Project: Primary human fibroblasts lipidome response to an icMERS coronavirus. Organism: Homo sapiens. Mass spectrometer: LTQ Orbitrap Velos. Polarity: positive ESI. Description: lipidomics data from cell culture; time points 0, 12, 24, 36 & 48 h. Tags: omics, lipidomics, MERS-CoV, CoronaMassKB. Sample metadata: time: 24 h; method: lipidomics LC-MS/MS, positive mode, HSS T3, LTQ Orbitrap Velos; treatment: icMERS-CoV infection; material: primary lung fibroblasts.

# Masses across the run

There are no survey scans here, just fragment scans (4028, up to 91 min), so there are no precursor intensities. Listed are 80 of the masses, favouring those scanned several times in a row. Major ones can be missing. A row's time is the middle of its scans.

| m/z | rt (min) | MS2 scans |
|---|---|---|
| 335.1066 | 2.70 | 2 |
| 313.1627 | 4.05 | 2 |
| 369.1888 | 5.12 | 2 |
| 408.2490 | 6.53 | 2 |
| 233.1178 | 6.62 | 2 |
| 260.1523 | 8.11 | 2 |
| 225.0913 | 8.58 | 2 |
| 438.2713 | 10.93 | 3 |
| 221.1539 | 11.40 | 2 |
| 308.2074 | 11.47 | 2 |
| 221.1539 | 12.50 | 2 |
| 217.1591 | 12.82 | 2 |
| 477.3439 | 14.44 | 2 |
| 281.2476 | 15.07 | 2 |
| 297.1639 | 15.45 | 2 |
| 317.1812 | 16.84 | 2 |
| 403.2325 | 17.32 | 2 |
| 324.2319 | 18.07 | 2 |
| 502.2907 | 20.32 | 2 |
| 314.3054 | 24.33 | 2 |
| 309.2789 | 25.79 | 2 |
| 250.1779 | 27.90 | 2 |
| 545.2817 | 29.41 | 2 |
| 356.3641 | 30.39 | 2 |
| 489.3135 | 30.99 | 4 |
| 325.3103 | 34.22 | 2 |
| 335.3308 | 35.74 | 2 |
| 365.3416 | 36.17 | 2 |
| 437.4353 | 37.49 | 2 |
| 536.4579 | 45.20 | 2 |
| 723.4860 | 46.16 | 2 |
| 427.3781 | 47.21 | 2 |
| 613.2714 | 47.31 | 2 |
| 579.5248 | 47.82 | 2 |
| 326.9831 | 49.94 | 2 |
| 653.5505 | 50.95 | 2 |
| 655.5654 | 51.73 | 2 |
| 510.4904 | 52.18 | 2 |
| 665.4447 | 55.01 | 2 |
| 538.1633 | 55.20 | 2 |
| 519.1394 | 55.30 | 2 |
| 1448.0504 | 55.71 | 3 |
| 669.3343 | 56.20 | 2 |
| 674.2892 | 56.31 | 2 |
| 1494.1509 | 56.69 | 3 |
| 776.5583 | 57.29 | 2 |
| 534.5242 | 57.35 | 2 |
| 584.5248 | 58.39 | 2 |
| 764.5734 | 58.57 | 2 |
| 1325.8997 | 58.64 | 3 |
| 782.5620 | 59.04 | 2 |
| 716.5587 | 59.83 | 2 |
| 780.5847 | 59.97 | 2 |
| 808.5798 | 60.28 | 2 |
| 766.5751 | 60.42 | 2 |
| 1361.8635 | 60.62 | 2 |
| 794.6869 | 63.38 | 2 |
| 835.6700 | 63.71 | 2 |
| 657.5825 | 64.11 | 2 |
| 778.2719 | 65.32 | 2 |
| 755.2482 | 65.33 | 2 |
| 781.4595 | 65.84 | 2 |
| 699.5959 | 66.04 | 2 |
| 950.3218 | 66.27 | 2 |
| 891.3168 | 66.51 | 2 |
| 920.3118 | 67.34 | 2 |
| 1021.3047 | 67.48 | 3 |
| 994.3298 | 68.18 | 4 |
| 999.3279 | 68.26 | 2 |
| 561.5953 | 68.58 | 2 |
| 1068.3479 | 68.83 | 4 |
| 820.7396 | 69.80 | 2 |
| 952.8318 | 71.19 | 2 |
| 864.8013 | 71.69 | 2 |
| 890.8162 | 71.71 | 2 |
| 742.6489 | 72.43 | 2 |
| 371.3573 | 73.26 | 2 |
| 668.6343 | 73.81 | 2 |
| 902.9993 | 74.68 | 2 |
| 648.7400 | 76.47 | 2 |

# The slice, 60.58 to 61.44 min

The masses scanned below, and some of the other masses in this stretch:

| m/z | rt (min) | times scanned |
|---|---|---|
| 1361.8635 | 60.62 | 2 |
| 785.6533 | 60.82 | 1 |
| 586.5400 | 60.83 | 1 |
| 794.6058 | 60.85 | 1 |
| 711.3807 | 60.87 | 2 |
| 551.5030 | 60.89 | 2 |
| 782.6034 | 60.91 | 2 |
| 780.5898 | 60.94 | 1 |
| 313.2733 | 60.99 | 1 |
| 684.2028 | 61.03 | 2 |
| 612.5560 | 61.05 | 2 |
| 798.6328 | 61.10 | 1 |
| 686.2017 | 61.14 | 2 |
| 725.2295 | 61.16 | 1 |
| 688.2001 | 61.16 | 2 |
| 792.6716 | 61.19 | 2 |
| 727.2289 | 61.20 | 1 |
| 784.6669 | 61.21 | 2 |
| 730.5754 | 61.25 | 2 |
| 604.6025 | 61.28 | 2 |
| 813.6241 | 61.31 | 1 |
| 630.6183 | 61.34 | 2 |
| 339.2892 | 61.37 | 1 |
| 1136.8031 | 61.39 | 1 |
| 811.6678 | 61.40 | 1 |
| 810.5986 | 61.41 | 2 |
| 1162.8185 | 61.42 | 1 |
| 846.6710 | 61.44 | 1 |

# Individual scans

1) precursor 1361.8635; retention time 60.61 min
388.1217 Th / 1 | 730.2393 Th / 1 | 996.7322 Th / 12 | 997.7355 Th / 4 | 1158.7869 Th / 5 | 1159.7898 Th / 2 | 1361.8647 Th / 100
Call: C68H126N2NaO23+; most likely C68H126N2O23 as [M+Na]+. No structure assigned.
Possible structures for C68H126N2O23 [M+Na]+ (probability): Gb4Cer d18:1/24:0, CCCCCCCCCCCCCC=CC(O)C(COC1OC(CO)C(OC2OC(CO)C(OC3OC(CO)C(O)C(OC4OC(CO)C(O)C(O)C4NC(C)=O)C3O)C(O)C2O)C(O)C1O)NC(=O)CCCCCCCCCCCCCCCCCCCCCCC (0.12); none of these (0.88)
Annotated peaks: 388.1217 C14H23NNaO10+; 1361.8647 C68H126N2NaO23+ precursor

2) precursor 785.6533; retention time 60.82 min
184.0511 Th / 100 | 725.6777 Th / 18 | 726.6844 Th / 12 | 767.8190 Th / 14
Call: Likely the lipid SM 40:2;O2 (C45H89N2O6P, [M+H]+).
Annotated peaks: 184.0511 C12H8O2+•

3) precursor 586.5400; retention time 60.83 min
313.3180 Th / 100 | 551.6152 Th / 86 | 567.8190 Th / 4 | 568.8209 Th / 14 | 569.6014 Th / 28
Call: Composition C35H72NO5+; not identified further. This scan alone may not settle the call. Much of the strong signal is not assigned to this ion.

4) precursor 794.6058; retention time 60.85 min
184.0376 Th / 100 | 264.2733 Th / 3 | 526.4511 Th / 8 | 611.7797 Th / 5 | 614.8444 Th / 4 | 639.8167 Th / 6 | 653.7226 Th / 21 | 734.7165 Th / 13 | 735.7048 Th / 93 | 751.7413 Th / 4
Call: C46H85NO7P+; most likely C46H84NO7P as [M+H]+. No structure assigned. Much of the strong signal is not assigned to this ion.

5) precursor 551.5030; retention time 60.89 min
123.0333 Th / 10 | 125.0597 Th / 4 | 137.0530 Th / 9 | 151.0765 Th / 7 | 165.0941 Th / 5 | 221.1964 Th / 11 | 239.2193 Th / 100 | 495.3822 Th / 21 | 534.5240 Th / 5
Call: Tentative composition C35H67O4+. This scan alone may not settle the call. Much of the strong signal is not assigned to this ion.

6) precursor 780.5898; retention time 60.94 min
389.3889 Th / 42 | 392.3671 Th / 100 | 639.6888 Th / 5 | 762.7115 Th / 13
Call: Tentative composition C45H83NO7P+.

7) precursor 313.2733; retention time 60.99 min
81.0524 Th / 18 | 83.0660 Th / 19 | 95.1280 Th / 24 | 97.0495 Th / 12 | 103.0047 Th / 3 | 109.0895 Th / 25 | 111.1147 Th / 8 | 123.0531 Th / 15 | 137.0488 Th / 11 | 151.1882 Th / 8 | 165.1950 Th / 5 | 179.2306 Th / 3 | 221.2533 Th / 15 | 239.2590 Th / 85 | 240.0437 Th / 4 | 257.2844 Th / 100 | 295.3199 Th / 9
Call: Tentative composition C19H37O3+.

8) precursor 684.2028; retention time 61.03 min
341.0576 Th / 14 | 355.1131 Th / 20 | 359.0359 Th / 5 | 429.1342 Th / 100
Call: Reads as siloxane background ion. This scan alone may not settle the call.

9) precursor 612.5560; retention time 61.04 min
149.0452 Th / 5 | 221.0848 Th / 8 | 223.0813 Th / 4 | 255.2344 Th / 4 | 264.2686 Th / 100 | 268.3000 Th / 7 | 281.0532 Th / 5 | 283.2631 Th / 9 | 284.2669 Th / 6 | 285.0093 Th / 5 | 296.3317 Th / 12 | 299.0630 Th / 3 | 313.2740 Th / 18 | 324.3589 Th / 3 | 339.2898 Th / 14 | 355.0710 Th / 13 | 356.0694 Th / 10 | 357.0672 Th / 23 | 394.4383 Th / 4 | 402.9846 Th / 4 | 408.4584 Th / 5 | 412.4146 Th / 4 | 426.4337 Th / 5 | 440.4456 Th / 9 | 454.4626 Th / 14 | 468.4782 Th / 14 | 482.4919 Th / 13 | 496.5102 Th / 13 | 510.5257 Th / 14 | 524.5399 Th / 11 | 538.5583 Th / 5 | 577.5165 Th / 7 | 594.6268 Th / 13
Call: Composition C37H74NO5+; not identified further. Class: Glycerolipids.
Annotated peaks: 149.0452 C5H9O5+; 264.2686 C18H34N+; 268.3000 C18H38N+; 283.2631 C18H35O2+; 296.3317 C20H42N+; 313.2740 C19H37O3+; 339.2898 C21H39O3+; 408.4584 C28H58N+; 440.4456 C28H58NO2+; 454.4626 C29H60NO2+; 468.4782 C30H62NO2+; 482.4919 C31H64NO2+; 496.5102 C32H66NO2+; 510.5257 C33H68NO2+; 524.5399 C34H70NO2+; 538.5583 C35H72NO2+; 577.5165 C37H69O4+

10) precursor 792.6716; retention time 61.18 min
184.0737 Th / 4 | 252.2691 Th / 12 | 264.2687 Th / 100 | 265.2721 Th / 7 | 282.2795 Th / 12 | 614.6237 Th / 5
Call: Likely the lipid HexCer 42:2;O2 (C48H91NO8, [M+H-H2O]+).
Annotated peaks: 252.2691 C17H34N+; 264.2687 C18H34N+; 282.2795 C18H36NO+; 614.6237 C42H80NO+

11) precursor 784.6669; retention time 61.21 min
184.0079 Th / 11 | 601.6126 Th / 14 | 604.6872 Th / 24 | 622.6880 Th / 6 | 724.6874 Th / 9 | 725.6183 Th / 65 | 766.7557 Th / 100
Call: Composition C46H90NO8+; not identified further. This scan alone may not settle the call.

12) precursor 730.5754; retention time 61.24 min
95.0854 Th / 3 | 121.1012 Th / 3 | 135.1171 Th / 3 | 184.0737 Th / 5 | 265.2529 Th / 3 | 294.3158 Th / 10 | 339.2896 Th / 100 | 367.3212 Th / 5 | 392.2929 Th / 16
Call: Composition C41H81NO7P+; not identified further. Class: Glycerophospholipids.
Annotated peaks: 184.0737 C5H15NO4P+; 294.3158 C20H40N+; 339.2896 C21H39O3+; 367.3212 C23H43O3+

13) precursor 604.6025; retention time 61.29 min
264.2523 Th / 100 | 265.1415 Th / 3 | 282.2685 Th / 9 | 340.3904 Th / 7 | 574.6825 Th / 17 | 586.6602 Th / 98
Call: Composition C40H78NO2+; not identified further. This scan alone may not settle the call. Much of the strong signal is not assigned to this ion.

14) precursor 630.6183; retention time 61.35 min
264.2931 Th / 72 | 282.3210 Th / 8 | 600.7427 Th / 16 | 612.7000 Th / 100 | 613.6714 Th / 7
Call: Composition C42H80NO2+; not identified further. This scan alone may not settle the call. Much of the strong signal is not assigned to this ion.

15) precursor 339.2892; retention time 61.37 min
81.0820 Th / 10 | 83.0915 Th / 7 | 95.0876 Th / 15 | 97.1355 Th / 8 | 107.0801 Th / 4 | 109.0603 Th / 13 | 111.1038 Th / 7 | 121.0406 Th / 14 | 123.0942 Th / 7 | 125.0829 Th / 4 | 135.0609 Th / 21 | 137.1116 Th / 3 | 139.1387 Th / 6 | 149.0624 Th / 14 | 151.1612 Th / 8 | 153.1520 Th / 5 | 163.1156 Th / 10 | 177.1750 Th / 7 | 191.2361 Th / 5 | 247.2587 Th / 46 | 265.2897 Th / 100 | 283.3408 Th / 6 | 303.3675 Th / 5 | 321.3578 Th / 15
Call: Tentative composition C21H39O3+. Much of the strong signal is not assigned to this ion.

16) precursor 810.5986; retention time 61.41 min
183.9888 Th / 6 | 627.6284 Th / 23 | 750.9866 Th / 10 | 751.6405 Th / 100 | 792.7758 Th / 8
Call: Tentative composition C46H85NO8P+. This scan alone may not settle the call. Much of the strong signal is not assigned to this ion.

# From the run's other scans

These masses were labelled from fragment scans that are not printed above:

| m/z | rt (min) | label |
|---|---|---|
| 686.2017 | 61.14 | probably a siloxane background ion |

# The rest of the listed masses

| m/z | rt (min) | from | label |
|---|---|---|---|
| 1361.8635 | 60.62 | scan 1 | probably C68H126N2O23 [M+Na]+ |
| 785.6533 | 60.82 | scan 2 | likely SM 40:2;O2, C45H89N2O6P [M+H]+ |
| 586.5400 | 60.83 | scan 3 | probably C35H72NO5+ (the spectrum may be mixed) |
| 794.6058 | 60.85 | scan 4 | probably C46H84NO7P [M+H]+ (the spectrum may be mixed) |
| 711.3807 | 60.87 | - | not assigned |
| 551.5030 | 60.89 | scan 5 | tentatively C35H67O4+ (the spectrum may be mixed) |
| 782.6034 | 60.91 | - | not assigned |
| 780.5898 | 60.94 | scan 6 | tentatively C45H83NO7P+ |
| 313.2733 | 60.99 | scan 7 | tentatively C19H37O3+ |
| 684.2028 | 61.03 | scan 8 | probably a siloxane background ion |
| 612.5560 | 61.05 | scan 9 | C37H74NO5+ |
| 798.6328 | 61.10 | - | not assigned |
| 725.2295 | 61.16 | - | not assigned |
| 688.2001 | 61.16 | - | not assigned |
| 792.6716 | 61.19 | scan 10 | likely HexCer 42:2;O2, C48H91NO8 [M+H-H2O]+ |
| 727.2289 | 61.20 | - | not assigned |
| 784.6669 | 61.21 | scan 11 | probably C46H90NO8+ |
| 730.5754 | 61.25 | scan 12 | C41H81NO7P+ |
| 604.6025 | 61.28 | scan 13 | probably C40H78NO2+ (the spectrum may be mixed) |
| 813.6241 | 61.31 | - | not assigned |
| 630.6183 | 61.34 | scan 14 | probably C42H80NO2+ (the spectrum may be mixed) |
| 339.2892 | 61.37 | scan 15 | tentatively C21H39O3+ (the spectrum may be mixed) |
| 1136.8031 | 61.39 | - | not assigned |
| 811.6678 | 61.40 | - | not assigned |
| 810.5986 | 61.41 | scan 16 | tentatively C46H85NO8P+ (the spectrum may be mixed) |
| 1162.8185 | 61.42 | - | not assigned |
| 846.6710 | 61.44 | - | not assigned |